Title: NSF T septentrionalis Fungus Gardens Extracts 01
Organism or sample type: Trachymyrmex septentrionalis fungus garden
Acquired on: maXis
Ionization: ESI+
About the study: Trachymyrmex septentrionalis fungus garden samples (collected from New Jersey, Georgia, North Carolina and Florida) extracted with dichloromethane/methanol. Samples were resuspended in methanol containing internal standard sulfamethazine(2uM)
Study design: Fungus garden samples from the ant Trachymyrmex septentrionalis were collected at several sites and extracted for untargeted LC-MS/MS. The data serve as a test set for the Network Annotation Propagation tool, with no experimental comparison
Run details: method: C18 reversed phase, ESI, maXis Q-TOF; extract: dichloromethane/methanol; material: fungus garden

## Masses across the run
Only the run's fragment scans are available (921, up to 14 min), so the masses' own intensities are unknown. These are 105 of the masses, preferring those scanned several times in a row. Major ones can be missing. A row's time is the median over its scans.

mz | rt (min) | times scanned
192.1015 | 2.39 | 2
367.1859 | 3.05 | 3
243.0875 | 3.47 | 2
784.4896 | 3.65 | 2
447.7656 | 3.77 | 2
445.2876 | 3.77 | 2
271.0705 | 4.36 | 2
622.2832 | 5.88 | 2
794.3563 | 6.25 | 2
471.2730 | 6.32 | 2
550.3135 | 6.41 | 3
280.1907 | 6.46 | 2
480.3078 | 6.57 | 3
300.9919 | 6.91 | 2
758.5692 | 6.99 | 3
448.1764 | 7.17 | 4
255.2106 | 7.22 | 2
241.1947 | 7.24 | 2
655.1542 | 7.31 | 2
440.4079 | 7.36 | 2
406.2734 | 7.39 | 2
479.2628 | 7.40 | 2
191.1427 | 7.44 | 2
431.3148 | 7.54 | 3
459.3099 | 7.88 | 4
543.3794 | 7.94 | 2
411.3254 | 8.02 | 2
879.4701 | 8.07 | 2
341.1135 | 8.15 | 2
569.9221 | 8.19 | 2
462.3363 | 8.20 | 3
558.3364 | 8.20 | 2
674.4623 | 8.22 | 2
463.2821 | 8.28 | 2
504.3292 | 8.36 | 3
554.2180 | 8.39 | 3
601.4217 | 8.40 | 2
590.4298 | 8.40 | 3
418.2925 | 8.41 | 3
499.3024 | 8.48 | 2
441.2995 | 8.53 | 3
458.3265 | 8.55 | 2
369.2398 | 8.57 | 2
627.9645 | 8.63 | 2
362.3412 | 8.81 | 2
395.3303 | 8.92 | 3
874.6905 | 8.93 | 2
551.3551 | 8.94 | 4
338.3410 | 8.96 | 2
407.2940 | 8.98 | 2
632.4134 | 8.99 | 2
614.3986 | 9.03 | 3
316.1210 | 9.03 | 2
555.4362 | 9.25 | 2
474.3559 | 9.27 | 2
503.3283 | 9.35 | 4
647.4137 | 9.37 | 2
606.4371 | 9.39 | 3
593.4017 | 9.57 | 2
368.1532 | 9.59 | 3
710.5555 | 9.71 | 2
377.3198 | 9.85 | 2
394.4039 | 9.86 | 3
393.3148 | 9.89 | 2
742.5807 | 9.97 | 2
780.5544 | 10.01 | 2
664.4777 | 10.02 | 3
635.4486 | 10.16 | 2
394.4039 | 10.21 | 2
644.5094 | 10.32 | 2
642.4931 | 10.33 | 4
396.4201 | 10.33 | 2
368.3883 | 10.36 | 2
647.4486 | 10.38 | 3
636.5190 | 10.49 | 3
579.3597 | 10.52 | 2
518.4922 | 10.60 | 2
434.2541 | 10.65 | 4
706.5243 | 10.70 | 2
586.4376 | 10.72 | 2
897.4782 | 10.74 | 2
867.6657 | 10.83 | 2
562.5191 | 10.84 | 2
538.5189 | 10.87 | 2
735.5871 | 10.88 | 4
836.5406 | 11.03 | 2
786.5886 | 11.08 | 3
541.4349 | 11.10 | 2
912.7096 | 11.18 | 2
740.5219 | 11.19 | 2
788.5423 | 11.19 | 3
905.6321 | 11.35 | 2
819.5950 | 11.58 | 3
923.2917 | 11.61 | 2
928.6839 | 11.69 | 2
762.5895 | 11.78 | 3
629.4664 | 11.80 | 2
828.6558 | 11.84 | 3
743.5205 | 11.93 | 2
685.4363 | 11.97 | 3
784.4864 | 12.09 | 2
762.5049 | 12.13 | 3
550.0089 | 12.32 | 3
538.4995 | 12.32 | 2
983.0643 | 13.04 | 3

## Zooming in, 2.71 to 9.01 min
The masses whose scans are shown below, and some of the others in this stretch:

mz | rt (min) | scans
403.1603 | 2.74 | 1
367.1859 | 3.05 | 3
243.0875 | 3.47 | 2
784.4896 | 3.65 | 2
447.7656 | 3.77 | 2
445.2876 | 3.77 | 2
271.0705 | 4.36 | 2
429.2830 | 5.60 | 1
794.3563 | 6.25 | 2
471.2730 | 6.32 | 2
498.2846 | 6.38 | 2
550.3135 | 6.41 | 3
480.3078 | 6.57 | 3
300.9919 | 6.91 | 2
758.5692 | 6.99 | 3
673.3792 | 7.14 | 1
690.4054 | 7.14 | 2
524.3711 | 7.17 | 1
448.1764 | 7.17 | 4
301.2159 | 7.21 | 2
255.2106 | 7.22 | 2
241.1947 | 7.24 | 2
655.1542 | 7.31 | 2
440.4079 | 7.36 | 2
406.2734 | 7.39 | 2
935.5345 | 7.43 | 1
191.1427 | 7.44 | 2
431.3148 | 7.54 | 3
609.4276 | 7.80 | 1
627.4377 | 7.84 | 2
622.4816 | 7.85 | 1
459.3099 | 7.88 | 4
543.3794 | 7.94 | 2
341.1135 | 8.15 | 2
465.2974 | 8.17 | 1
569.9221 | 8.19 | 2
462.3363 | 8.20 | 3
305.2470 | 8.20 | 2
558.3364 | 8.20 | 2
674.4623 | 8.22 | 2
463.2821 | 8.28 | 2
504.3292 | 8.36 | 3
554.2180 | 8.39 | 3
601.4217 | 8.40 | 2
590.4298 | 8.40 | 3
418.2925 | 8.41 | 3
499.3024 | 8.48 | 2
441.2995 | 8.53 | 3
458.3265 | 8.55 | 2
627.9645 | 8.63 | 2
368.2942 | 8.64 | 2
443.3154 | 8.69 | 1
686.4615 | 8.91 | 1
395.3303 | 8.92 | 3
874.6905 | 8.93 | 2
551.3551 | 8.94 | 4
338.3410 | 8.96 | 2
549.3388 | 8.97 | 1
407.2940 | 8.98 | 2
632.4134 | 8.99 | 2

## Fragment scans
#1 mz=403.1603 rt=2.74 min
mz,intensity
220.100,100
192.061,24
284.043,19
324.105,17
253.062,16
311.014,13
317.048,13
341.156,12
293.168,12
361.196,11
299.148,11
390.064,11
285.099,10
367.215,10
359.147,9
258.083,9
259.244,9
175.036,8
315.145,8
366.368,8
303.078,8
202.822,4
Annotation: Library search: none. Ranked ion formulas (unconfirmed): C19H23N4O6+ 0.12.

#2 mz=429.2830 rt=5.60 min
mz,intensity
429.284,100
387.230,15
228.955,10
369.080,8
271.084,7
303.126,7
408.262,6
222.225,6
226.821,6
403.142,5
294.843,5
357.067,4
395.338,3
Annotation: Best ion formula, uncertain: C22H38N4NaO3+. Another ion of the same compound would help confirm this.

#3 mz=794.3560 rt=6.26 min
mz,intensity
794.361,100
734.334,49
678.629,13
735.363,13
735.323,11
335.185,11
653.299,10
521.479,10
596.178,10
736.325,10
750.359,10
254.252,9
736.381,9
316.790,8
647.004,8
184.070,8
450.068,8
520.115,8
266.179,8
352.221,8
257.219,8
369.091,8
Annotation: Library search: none. Formula: undetermined. Mass differences fit C2H4O2 to 734.334.

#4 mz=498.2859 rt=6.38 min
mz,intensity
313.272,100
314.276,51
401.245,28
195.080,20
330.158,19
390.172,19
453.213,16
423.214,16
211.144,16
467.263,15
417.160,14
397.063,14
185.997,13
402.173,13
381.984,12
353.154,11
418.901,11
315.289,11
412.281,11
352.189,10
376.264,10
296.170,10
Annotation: Best ion formula, uncertain: C29H40NO6+. A better scan would help confirm this.

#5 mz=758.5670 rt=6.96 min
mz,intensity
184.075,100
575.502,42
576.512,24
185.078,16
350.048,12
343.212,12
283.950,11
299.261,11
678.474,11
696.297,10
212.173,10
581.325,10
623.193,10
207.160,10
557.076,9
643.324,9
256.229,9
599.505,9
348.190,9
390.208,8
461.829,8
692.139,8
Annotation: Likely formula C42H80NO8P ([M+H]+, ion C42H81NO8P+). (p = 1.00). Class: Glycerophospholipids.
Peak formulas, by exact mass:
- 184.075 C12H10NO+
- 299.261 C21H33N+•
- 575.502 C37H67O4+
- 599.505 C39H67O4+

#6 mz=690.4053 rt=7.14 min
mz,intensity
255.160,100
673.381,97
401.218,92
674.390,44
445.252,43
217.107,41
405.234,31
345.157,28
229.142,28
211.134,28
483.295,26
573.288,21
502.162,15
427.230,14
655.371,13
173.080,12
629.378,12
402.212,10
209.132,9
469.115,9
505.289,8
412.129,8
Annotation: Ion formula C34H60NO13+; adduct and structure open. (p = 0.97).
Peak formulas, by exact mass:
- 173.080 C8H13O4+
- 209.132 C16H17+
- 217.107 C10H17O5+
- 255.160 C14H23O4+
- 345.157 C19H23NO5+•
- 401.218 C20H33O8+
- 402.212 C19H32NO8+
- 427.230 C22H35O8+
- 483.295 C26H43O8+
- 573.288 C28H45O12+
- 629.378 C32H55NO11+•
- 655.371 C34H55O12+
- 673.381 C34H57O13+
- 674.390 C34H58O13+•

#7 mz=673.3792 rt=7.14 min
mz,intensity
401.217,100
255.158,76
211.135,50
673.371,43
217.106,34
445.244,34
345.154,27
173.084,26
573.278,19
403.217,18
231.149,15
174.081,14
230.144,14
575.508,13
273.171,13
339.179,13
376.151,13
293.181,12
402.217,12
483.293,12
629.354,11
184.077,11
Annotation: Ion formula C34H57O13+; adduct and structure open. Another ion of the same compound would help confirm this. (p = 0.95).
Peak formulas, by exact mass:
- 255.158 C14H23O4+
- 339.179 C18H27O6+
- 345.154 C16H25O8+
- 401.217 C20H33O8+
- 403.217 C16H35O11+
- 445.244 C22H37O9+
- 483.293 C26H43O8+
- 629.354 C32H53O12+
- 673.371 precursor

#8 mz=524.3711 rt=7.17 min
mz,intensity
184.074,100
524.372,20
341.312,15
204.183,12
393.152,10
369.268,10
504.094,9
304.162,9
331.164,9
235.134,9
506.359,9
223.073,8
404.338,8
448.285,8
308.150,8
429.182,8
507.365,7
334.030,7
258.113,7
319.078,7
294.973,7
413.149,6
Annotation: Ion formula C26H55NO7P+; adduct and structure open. (p = 1.00). Class: Glycerophospholipids.
Peak formulas, by exact mass:
- 184.074 C5H15NO4P+
- 223.073 C8H16O5P+
- 506.359 C26H53NO6P+
- 524.372 precursor

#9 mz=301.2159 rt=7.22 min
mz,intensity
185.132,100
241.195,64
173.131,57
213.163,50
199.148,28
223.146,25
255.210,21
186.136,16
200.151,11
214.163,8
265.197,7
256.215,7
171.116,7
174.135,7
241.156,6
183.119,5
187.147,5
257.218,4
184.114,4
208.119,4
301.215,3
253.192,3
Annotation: Likely formula C20H28O2 ([M+H]+, ion C20H29O2+). (p = 0.97).
Peak formulas, by exact mass:
- 171.116 C13H15+
- 185.132 C14H17+
- 187.147 C14H19+
- 199.148 C15H19+
- 213.163 C16H21+
- 241.195 C18H25+
- 255.210 C19H27+
- 301.215 precursor
Chance of each structure for C20H28O2 [M+H]+:
- dehydroabietic acid, CC(C)c1ccc2c(c1)CCC1C(C)(C(=O)O)CCCC21C: 0.12
- CC(C)c1ccc2c(c1)CC(O)C1C(C)(C=O)CCCC21C: 0.04
- CC(C)c1ccc2c(c1)CCC1C2(C)CCC(O)C1(C)C=O: 0.04
- none of these: 0.80

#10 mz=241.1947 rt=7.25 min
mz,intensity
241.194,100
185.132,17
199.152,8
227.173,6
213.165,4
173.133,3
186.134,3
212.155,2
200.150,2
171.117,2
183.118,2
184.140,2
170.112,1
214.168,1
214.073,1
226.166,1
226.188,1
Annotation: Ion formula C18H25+; adduct and structure open. (p = 0.98).
Peak formulas, by exact mass:
- 171.117 C13H15+
- 173.133 C13H17+
- 183.118 C14H15+
- 185.132 C14H17+
- 212.155 C16H20+•
- 213.165 C16H21+
- 241.194 precursor

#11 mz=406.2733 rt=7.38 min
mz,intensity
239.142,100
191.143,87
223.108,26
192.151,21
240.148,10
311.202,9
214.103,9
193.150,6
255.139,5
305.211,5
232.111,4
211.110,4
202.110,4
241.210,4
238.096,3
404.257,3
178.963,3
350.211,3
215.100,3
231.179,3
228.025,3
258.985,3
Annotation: Likely formula C27H32O2 ([M+NH4]+, ion C27H36NO2+). (p = 0.92). Class: Benzene and substituted derivatives.
Peak formulas, by exact mass:
- 191.143 C13H19O+
- 192.151 C13H20O+•
- 232.111 C17H14N+
- 239.142 C17H19O+

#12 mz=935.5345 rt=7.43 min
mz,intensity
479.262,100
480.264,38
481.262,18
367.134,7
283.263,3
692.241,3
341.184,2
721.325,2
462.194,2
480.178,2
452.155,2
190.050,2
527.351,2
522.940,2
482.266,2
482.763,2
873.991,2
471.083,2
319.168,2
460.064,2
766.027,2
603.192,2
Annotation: Best ion formula, uncertain: C48H80NaO16+. (p = 0.57).
Peak formulas, by exact mass:
- 367.134 C25H19O3+

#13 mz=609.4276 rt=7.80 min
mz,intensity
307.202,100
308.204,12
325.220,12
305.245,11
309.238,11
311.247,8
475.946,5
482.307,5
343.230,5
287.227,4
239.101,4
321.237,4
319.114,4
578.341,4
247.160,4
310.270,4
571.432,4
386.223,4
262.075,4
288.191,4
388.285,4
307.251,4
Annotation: Ion formula C40H58NaO3+; adduct and structure open. Another ion of the same compound would help confirm this. (p = 0.93).
Peak formulas, by exact mass:
- 305.245 C18H34NaO2+
- 307.202 C20H28NaO+

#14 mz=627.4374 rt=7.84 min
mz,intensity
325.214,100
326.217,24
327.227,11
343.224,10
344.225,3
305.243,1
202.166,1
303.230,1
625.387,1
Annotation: Ion formula C40H60NaO4+; adduct and structure open. (p = 0.98). Class: Prenol lipids.
Peak formulas, by exact mass:
- 325.214 C20H30NaO2+
- 343.224 C20H32NaO3+

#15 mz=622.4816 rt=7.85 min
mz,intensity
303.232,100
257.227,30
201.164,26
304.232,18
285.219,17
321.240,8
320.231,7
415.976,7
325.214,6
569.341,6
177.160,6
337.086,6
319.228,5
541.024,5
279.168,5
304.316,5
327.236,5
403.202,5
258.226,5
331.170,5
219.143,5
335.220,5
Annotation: Ion formula C40H64NO4+; adduct and structure open. (p = 0.93).
Peak formulas, by exact mass:
- 201.164 C15H21+
- 257.227 C19H29+
- 303.232 C20H31O2+
- 319.228 C20H31O3+
- 331.170 C23H23O2+
- 335.220 C20H31O4+

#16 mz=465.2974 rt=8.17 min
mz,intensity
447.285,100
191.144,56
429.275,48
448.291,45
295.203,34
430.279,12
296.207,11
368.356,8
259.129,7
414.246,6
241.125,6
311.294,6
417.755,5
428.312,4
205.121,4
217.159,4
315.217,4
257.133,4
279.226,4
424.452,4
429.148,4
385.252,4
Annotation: Ion formula C28H42NaO4+; adduct and structure open. Another ion of the same compound would help confirm this. (p = 0.93).
Peak formulas, by exact mass:
- 205.121 C13H17O2+
- 259.129 C14H20NaO3+
- 295.203 C19H28NaO+
- 311.294 C20H39O2+
- 447.285 C28H40NaO3+

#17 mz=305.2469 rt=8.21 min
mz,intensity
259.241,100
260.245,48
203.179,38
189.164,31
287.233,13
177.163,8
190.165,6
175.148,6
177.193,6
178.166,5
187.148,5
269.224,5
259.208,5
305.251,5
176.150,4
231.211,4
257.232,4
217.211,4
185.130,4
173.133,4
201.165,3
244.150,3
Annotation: Likely formula C20H32O2 ([M+H]+, ion C20H33O2+). (p = 0.95).
Peak formulas, by exact mass:
- 175.148 C13H19+
- 177.163 C13H21+
- 187.148 C14H19+
- 189.164 C14H21+
- 203.179 C15H23+
- 259.241 C19H31+
- 305.251 precursor
Chance of each structure for C20H32O2 [M+H]+:
- 8(14)-Abietenic acid, CC(C)C1C=C2CCC3C(C)(C(=O)O)CCCC3(C)C2CC1: 0.31
- Dihydroisopimaric acid, CCC1(C)CCC2C(=CCC3C(C)(C(=O)O)CCCC23C)C1: 0.09
- C=CC(C)CCC1(C)C(C)CCC2C3(C)CCCC21OC3=O: 0.03
- none of these: 0.57

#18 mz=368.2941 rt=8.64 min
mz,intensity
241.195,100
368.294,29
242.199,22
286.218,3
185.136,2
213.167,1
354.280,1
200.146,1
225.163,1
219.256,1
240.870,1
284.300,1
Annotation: Ion formula C25H38NO+; adduct and structure open. (p = 1.00).
Peak formulas, by exact mass:
- 241.195 C18H25+
- 368.294 precursor

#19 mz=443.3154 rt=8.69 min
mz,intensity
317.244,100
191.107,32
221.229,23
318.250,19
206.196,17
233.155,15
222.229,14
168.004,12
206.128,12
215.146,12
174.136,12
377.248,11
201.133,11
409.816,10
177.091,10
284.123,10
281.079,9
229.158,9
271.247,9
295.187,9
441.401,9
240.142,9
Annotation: Best ion formula, uncertain: C28H43O4+. Some main peaks are unassigned, so the spectrum may be mixed.

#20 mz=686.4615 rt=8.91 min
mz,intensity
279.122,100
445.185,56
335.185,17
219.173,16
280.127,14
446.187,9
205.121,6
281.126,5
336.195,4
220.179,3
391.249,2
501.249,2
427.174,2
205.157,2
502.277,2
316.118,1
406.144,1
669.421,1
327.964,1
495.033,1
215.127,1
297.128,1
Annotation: Likely formula C40H60O8 ([M+NH4]+, ion C40H64NO8+). (p = 0.91). Class: Benzene and substituted derivatives.
Peak formulas, by exact mass:
- 279.122 C15H19O5+
- 335.185 C19H27O5+
- 336.195 C22H26NO2+
- 445.185 C24H29O8+
Chance of each structure for C40H60O8 [M+NH4]+:
- CC(COC=O)(COC(=O)CCc1cc(C(C)(C)C)c(O)c(C(C)(C)C)c1)COC(=O)CCc1cc(C(C)(C)C)c(O)c(C(C)(C)C)c1: 0.08
- CC(C)(C)c1cc(CCC(=O)OCC2(COC(=O)CCc3cc(C(C)(C)C)c(O)c(C(C)(C)C)c3)COCOC2)cc(C(C)(C)C)c1O (in silico): 0.04
- none of these: 0.88

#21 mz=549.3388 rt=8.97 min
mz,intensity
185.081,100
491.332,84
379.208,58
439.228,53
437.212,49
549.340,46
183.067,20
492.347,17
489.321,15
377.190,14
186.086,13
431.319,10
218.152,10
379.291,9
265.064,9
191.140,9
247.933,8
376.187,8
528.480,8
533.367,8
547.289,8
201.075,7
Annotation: Best ion formula, uncertain: C29H50NaO8+. (p = 0.54).
Peak formulas, by exact mass:
- 185.081 C9H13O4+
- 191.140 C11H20NaO+
- 201.075 C9H13O5+
- 379.208 C19H32NaO6+
- 489.321 C29H45O6+
- 491.332 C27H48NaO6+
- 549.340 precursor

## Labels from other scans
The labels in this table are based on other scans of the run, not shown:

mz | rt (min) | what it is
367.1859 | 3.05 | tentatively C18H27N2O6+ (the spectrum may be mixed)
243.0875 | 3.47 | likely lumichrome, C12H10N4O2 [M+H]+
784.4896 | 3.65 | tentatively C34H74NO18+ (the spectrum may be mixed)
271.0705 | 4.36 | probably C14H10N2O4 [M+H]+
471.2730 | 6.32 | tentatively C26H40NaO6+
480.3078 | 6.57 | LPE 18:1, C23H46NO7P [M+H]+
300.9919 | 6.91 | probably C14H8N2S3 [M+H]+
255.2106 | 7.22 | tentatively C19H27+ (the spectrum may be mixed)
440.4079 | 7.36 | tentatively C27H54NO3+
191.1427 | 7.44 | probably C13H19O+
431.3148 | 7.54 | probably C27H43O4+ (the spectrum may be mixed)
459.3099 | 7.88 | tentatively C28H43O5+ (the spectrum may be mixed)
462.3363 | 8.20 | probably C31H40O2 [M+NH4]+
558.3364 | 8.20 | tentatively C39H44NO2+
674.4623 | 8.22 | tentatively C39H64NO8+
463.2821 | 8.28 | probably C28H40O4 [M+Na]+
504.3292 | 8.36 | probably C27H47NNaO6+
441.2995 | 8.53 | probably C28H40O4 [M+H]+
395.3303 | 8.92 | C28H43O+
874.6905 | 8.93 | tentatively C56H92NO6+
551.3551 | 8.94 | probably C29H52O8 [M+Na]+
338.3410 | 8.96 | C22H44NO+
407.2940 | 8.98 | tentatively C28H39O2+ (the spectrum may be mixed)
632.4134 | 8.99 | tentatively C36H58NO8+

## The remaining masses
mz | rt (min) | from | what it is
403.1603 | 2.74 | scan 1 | unassigned
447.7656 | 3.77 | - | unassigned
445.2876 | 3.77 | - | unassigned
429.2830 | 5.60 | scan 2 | tentatively C22H38N4NaO3+
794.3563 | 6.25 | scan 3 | unassigned
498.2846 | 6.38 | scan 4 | tentatively C29H40NO6+
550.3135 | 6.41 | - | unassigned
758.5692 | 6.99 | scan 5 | probably C42H80NO8P [M+H]+
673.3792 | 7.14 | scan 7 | probably C34H57O13+
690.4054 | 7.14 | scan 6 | C34H60NO13+
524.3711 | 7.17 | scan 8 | C26H55NO7P+
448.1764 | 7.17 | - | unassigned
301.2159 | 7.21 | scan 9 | probably C20H28O2 [M+H]+
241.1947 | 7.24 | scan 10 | C18H25+
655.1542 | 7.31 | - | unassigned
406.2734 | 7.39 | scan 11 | probably C27H32O2 [M+NH4]+
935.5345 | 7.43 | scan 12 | tentatively C48H80NaO16+
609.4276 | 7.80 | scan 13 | probably C40H58NaO3+
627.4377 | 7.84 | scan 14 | C40H60NaO4+
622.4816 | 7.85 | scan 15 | C40H64NO4+
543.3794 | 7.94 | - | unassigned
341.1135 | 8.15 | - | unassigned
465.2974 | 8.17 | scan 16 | probably C28H42NaO4+
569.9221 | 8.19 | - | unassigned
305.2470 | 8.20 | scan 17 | probably C20H32O2 [M+H]+
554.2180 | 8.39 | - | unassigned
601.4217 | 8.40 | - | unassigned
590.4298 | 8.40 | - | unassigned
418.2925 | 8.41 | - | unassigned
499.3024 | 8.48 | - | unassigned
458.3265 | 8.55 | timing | probably [M+NH4]+ of the molecule that gives 441.2995 (C28H40O4)
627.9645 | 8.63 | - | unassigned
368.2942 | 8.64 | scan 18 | C25H38NO+
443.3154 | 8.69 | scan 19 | tentatively C28H43O4+ (the spectrum may be mixed)
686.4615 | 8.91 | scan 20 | probably C40H60O8 [M+NH4]+
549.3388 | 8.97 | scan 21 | tentatively C29H50NaO8+

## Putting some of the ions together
- At 8.53 min, 2 masses probably come from one molecule, C28H40O4: 441.2995 [M+H]+ and 458.3265 [M+NH4]+.